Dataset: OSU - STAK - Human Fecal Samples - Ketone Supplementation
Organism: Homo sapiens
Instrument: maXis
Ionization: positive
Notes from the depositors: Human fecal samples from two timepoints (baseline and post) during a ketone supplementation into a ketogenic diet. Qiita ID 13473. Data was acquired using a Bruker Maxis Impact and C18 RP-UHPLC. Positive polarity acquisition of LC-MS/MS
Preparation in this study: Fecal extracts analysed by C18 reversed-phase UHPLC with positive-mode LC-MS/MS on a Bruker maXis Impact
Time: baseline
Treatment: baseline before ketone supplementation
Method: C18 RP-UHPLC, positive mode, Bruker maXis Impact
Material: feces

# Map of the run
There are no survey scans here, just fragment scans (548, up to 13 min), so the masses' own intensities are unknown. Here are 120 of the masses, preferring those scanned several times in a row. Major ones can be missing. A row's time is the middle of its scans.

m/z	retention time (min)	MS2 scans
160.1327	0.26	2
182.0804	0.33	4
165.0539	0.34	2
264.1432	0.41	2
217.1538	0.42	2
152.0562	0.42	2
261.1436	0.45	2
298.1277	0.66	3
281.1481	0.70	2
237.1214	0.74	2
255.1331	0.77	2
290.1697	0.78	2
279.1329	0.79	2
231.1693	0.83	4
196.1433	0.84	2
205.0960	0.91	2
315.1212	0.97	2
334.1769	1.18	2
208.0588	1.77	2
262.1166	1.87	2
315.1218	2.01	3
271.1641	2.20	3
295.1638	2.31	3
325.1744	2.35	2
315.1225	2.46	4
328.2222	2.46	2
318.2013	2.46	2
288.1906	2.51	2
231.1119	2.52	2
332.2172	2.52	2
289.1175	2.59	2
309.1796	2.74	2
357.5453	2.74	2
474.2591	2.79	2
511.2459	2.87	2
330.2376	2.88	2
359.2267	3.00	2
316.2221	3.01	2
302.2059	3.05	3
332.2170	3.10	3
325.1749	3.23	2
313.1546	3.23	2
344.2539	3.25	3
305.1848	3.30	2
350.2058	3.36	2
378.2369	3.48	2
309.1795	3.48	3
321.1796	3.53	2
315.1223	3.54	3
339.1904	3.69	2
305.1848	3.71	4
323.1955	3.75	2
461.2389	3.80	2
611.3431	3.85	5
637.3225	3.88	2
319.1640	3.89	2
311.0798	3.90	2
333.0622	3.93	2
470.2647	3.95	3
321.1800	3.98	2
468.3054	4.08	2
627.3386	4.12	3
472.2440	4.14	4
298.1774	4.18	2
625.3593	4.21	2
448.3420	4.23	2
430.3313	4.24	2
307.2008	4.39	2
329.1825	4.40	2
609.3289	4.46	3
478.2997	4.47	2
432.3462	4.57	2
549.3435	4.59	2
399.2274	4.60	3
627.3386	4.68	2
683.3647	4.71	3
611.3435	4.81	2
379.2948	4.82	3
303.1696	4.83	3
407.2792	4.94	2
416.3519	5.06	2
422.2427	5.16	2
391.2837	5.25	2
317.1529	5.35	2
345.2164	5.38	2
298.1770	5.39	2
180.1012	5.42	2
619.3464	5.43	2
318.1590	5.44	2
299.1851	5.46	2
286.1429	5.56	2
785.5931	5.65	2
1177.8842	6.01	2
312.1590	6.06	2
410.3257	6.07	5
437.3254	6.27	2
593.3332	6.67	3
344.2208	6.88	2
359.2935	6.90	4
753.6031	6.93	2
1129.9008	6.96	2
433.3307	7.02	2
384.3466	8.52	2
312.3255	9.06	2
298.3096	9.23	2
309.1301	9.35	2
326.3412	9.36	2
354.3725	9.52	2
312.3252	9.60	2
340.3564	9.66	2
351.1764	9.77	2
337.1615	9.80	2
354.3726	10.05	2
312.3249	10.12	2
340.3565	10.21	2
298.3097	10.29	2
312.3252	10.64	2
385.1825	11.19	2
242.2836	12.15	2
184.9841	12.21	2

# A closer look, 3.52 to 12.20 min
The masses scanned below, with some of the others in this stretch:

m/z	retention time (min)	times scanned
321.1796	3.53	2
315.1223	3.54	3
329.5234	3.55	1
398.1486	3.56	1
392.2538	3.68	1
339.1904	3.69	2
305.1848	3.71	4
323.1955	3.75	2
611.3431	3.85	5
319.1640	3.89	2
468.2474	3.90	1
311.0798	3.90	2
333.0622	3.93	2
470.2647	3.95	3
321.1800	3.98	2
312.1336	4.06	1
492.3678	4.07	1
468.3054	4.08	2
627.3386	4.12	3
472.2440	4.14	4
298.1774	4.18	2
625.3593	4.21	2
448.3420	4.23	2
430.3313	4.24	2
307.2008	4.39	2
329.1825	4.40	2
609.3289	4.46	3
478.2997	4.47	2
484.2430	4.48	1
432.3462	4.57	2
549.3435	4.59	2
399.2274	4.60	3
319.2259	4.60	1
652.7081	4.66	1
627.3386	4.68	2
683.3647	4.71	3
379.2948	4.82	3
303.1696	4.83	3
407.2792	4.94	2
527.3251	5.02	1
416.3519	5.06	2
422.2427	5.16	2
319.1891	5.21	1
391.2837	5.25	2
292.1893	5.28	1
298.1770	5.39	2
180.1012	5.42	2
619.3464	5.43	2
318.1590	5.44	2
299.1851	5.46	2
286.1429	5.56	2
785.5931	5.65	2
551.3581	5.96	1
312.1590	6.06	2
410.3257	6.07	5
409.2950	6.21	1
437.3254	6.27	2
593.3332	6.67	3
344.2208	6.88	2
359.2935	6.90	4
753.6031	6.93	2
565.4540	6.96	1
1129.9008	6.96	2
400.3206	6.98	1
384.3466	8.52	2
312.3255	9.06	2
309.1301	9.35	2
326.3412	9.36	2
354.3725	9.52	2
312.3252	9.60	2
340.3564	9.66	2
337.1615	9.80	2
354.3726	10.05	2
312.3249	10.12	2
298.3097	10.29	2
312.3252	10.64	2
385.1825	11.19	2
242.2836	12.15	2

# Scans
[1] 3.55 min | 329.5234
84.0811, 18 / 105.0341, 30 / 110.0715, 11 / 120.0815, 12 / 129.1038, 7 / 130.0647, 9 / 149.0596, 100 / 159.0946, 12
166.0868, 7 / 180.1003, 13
By mass alone: 120.0815 C8H10N+, 84.0811 C5H10N+. Possible markers: 84.0811 (lysine or pipecolate immonium).

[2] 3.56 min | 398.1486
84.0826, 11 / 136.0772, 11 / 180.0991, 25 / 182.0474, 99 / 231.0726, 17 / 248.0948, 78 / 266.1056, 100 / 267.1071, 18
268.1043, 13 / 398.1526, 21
Tentatively 2-Methylthioribosyl-trans-zeatin, CSc1nc(NCC=C(C)CO)c2ncn(C3OC(CO)C(O)C3O)c2n1 or a related isomer (C16H23N5O5S, [M+H]+). Confidence 0.50.
Chance of each structure for C16H23N5O5S [M+H]+: 0.40 2-Methylthioribosyl-trans-zeatin, CSc1nc(NCC=C(C)CO)c2ncn(C3OC(CO)C(O)C3O)c2n1; 0.07 CSc1nc(NC(O)C=C(C)C)c2ncn(C3OC(CO)C(O)C3O)c2n1; 0.04 C=C(C)CC(O)Nc1nc(SC)nc2c1ncn2C1OC(CO)C(O)C1O; 0.03 CSc1nc(NC=CCCCO)c2ncn(C3OC(CO)C(O)C3O)c2n1; 0.46 none of these

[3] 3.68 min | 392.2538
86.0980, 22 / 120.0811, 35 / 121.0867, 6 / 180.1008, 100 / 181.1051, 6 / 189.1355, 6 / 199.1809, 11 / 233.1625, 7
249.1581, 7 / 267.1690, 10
Assigned ions: 199.1809 C11H23N2O+, 180.1008 C10H14NO2+, 120.0811 C8H10N+. Tentatively Leu-Ile-Phe, CCC(C)C(NC(=O)C(N)CC(C)C)C(=O)NC(Cc1ccccc1)C(=O)O or a related isomer (C21H33N3O4, [M+H]+). Confidence 0.51.

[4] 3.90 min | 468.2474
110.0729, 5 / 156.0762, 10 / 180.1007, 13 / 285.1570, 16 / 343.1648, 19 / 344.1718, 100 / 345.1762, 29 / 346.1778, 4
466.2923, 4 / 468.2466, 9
Ion formula probably C26H34N3O5+. May be an in-source fragment. Confidence 0.88.

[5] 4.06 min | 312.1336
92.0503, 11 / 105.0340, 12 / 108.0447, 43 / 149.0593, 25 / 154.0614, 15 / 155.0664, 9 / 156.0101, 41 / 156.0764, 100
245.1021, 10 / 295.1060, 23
Ion formula probably C17H18N3O3+. The call may need more than this one scan. Confidence 0.55.

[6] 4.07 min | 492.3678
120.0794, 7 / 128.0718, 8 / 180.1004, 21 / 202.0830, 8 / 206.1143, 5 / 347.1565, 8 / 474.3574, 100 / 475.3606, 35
Ion C29H50NO5+, likely [M+H]+ of C29H49NO5; structure open. This scan alone may not settle the call. Confidence 0.79.

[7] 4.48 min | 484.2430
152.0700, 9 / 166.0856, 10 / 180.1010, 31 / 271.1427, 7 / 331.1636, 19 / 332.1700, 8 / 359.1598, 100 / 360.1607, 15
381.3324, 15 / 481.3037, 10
Ion formula probably C26H34N3O6+. Confidence 0.66.

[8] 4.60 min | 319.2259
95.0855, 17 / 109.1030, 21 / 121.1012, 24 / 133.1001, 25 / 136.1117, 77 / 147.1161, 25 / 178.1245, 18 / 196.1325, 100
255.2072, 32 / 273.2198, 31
Assigned product ions: 273.2198 C19H29O+, 147.1161 C11H15+. Ion C20H31O3+, likely [M+H]+ of C20H30O3; structure open. Much of the strong signal is not assigned to this ion.

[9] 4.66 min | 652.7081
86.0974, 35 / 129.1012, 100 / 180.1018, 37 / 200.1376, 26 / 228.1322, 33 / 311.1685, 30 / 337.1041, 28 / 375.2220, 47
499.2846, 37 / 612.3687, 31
No annotation.

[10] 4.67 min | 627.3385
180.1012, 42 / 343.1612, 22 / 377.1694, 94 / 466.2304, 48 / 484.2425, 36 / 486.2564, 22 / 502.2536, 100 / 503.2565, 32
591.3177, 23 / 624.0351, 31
Assigned product ions: 502.2536 C26H36N3O7+, 377.1694 C19H25N2O6+. Ion C33H47N4O8+, likely [M+H]+ of C33H46N4O8; structure open. Confidence 0.76.

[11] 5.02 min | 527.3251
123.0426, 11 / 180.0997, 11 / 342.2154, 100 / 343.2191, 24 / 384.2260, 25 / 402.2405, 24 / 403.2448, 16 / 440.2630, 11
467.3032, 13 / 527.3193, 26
Neutral losses: C2H4O2 to 467.3032.

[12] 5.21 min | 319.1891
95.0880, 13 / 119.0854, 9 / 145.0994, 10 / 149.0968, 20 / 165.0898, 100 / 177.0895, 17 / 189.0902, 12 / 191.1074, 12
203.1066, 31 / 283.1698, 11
Ion C19H27O4+, likely [M+H]+ of C19H26O4; structure open. Confidence 0.81.
Chance of each structure for C19H26O4 [M+H]+: 0.12 Cc1c(C)c2c(c(C)c1O)C=CC(C)(CCCC(C)C(=O)O)O2 (in silico); 0.88 none of these

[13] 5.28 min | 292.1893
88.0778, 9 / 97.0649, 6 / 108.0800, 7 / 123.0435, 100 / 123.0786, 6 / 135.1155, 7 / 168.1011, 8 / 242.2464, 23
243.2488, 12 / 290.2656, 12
Ion formula probably C17H26NO3+. Confidence 0.90.

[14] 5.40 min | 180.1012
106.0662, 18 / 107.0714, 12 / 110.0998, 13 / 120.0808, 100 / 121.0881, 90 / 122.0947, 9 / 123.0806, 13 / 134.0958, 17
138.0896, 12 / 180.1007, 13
Ion C10H14NO2+, likely [M+H]+ of C10H13NO2; structure open. Confidence 0.79. Class: Pyridines and derivatives.

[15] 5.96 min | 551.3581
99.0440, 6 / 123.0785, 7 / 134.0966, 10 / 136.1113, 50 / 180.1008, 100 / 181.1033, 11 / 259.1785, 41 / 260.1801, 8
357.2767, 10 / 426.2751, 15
By mass alone: 136.1113 C9H14N+, 134.0966 C9H12N+, 99.0440 C5H7O2+.

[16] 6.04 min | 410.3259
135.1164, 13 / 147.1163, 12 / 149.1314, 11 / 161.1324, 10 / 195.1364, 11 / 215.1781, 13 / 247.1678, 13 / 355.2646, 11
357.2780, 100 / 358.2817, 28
Assigned product ions: 357.2780 C24H37O2+, 215.1781 C16H23+, 135.1164 C10H15+. Tentative: Deoxycholic acid (C24H40O4, [M+NH4]+), CC(CCC(=O)O)C1CCC2C3CCC4CC(O)CCC4(C)C3CC(O)C12C, or a close isomer. The isomer ChenoDeoxyCholic acid (CC(CCC(=O)O)C1CCC2C3C(O)CC4CC(O)CCC4(C)C3CCC12C) fits about as well.

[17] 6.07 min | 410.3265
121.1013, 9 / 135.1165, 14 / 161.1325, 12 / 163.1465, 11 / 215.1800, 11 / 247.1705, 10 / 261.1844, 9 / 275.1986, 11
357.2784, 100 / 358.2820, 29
Assigned product ions: 357.2784 C24H37O2+, 215.1800 C16H23+, 161.1325 C12H17+, 135.1165 C10H15+, 121.1013 C9H13+. Tentative: Deoxycholic acid (C24H40O4, [M+NH4]+), OC1CCC2(C)C(CCC3C2CC(O)C2(C)C(C(C)CCC(=O)O)CCC32)C1, or a close isomer. The isomer ChenoDeoxyCholic acid (CC(CCC(=O)O)C1CCC2C3C(O)CC4CC(O)CCC4(C)C3CCC12C) fits about as well.

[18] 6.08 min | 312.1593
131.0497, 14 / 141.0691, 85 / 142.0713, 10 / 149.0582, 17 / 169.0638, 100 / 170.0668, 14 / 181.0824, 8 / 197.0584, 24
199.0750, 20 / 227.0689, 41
Composition C19H22NO3+; not identified further. Confidence 1.00.

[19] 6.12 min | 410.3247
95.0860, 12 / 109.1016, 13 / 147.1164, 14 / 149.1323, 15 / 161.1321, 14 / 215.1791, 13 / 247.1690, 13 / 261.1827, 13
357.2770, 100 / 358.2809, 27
Assigned product ions: 357.2770 C24H37O2+, 149.1323 C11H17+. [M+NH4]+ of C24H40O4. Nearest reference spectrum Deoxycholic acid, CC(CCC(=O)O)C1CCC2C3CCC4CC(O)CCC4(C)C3CC(O)C12C; the fit is partial, so an isomer is as likely. The isomer ChenoDeoxyCholic acid (CC(CCC(=O)O)C1CCC2C3C(O)CC4CC(O)CCC4(C)C3CCC12C) fits about as well.

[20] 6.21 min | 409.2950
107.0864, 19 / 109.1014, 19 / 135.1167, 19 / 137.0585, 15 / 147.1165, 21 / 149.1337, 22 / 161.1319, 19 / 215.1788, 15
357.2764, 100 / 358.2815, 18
Peaks explained: 147.1165 C11H15+, 135.1167 C10H15+. Level 3: related to the [M+H-H2O]+ ion of ChenoDeoxyCholic acid, CC(CCC(=O)O)C1CCC2C3C(O)CC4CC(O)CCC4(C)C3CCC12C, with +H2O2 (+34.0055 Da). That gives C24H41O5+. The scaffold is a hypothesis.

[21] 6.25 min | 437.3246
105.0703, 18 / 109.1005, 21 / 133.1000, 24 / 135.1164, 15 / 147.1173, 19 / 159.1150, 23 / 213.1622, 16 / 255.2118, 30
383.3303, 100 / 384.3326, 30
Ion formula probably C26H45O5+. Much of the strong signal is not assigned to this ion.

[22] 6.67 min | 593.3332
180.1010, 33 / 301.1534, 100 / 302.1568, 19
Composition C33H45N4O6+; not identified further. Confidence 1.00. Class: Tetrapyrroles and derivatives.

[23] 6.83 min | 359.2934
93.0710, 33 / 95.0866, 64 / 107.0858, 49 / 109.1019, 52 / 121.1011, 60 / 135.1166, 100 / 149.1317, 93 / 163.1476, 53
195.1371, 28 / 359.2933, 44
[M+H-H2O]+, C24H40O3, CC(CCC(=O)O)C1CCC2C3CCC4CC(O)CCC4(C)C3CCC12C, Lithocholic acid [level 2]

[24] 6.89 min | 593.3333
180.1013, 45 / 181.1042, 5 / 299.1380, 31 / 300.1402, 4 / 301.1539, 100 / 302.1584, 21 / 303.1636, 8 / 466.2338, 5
Ion C33H45N4O6+, likely [M+H]+ of C33H44N4O6; structure open. Confidence 0.97. Class: Tetrapyrroles and derivatives.

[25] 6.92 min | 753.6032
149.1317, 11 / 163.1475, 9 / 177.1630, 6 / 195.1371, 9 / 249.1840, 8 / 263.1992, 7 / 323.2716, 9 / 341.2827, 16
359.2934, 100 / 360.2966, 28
Comes out with scan 23, and the two masses fit one molecule, C24H40O3, as [M+H-H2O]+ there and [2M+H]+ here. The ion is then C48H81O6+.

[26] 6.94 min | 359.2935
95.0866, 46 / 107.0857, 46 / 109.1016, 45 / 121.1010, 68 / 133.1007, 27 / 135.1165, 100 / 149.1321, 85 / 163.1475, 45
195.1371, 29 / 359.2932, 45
Assigned ions: 149.1321 C11H17+, 135.1165 C10H15+. Composition C24H39O2+; not identified further. Confidence 1.00.

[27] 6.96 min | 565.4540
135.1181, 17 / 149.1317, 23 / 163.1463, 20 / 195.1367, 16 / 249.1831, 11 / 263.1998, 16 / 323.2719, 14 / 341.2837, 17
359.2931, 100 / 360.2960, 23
By mass alone: 149.1317 C11H17+.

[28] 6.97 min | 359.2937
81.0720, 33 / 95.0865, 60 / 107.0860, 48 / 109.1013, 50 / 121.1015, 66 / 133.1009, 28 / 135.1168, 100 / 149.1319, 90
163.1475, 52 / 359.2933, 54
Peaks explained: 149.1319 C11H17+, 135.1168 C10H15+. Composition C24H39O2+; not identified further. Confidence 1.00.

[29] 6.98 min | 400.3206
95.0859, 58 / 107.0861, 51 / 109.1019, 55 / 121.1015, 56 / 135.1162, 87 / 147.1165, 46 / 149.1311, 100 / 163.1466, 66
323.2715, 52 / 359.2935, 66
Peaks explained: 359.2935 C24H39O2+, 323.2715 C24H35+, 135.1162 C10H15+, 121.1015 C9H13+, 109.1019 C8H13+, 95.0859 C7H11+. Composition C26H42NO2+; not identified further. Confidence 0.97.

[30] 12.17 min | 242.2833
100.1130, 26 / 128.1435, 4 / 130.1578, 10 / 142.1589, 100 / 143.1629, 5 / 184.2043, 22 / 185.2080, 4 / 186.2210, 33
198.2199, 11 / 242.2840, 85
Best structure, with high confidence: Tetrabutylammonium, CCCC[N+](CCCC)(CCCC)CCCC (C16H36N, [M]+). Confidence 0.97.
Chance of each structure for C16H36N [M]+: 0.97 Tetrabutylammonium, CCCC[N+](CCCC)(CCCC)CCCC; 0.03 none of these

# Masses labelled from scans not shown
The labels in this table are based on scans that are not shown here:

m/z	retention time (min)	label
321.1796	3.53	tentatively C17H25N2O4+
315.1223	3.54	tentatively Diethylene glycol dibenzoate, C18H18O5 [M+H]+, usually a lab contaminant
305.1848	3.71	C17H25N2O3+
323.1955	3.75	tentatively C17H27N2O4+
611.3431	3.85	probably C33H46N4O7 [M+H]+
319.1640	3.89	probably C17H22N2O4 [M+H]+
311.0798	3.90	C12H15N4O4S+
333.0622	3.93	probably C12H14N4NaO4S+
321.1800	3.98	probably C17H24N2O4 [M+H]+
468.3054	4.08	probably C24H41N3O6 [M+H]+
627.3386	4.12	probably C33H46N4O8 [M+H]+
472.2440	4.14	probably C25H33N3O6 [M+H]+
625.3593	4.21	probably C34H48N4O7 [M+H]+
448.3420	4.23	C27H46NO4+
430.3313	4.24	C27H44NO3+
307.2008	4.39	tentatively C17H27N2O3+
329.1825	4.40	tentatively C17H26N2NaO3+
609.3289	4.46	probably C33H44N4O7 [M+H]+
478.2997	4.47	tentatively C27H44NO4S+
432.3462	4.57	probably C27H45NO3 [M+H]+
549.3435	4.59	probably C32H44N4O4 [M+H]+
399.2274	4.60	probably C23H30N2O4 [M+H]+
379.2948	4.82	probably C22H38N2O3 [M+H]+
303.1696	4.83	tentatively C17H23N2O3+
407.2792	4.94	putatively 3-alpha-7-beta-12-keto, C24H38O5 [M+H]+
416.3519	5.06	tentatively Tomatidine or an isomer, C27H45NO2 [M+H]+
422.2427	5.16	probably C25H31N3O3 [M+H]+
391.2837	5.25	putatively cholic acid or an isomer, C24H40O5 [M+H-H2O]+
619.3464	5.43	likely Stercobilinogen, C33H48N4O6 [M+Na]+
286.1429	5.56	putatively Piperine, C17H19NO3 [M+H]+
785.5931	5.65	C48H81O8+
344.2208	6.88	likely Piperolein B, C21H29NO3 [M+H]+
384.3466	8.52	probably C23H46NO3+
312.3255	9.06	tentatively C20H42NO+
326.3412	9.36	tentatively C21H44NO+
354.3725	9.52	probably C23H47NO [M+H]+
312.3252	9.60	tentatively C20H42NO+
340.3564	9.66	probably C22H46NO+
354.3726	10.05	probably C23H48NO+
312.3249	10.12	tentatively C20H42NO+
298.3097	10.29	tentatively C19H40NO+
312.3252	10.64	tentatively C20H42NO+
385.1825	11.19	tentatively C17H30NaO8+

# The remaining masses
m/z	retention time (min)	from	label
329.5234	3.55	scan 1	unknown
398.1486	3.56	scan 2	tentatively 2-Methylthioribosyl-trans-zeatin or an isomer, C16H23N5O5S [M+H]+
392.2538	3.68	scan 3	tentatively Leu-Ile-Phe or an isomer, C21H33N3O4 [M+H]+
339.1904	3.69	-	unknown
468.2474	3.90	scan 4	tentatively C26H34N3O5+
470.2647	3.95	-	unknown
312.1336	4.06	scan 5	tentatively C17H18N3O3+
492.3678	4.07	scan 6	probably C29H49NO5 [M+H]+
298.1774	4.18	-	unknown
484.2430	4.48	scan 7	tentatively C26H34N3O6+
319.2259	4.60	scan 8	probably C20H30O3 [M+H]+ (the spectrum may be mixed)
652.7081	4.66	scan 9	unknown
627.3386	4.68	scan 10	probably C33H46N4O8 [M+H]+
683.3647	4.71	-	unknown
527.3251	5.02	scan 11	unknown
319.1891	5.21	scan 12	probably C19H26O4 [M+H]+
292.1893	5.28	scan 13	tentatively C17H26NO3+
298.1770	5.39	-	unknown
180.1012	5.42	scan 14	probably C10H13NO2 [M+H]+
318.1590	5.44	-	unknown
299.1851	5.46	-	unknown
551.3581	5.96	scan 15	unknown
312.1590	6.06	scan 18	C19H22NO3+
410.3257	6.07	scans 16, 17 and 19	tentatively Deoxycholic acid or an isomer, C24H40O4 [M+NH4]+
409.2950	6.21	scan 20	C24H41O5+
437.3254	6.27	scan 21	tentatively C26H45O5+ (the spectrum may be mixed)
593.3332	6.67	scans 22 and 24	probably C33H44N4O6 [M+H]+
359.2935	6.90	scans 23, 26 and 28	putatively Lithocholic acid, C24H40O3 [M+H-H2O]+
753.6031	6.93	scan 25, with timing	probably [2M+H]+ of the molecule that gives 359.2935 (putatively Lithocholic acid)
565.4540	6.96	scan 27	unknown
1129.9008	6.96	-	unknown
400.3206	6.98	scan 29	C26H42NO2+
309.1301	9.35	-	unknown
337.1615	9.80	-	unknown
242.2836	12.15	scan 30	Tetrabutylammonium, C16H36N [M]+, usually a lab contaminant

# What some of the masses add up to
- At 6.90 min, 2 masses probably come from one molecule, putatively Lithocholic acid (C24H40O3): 359.2935 [M+H-H2O]+ and 753.6031 [2M+H]+.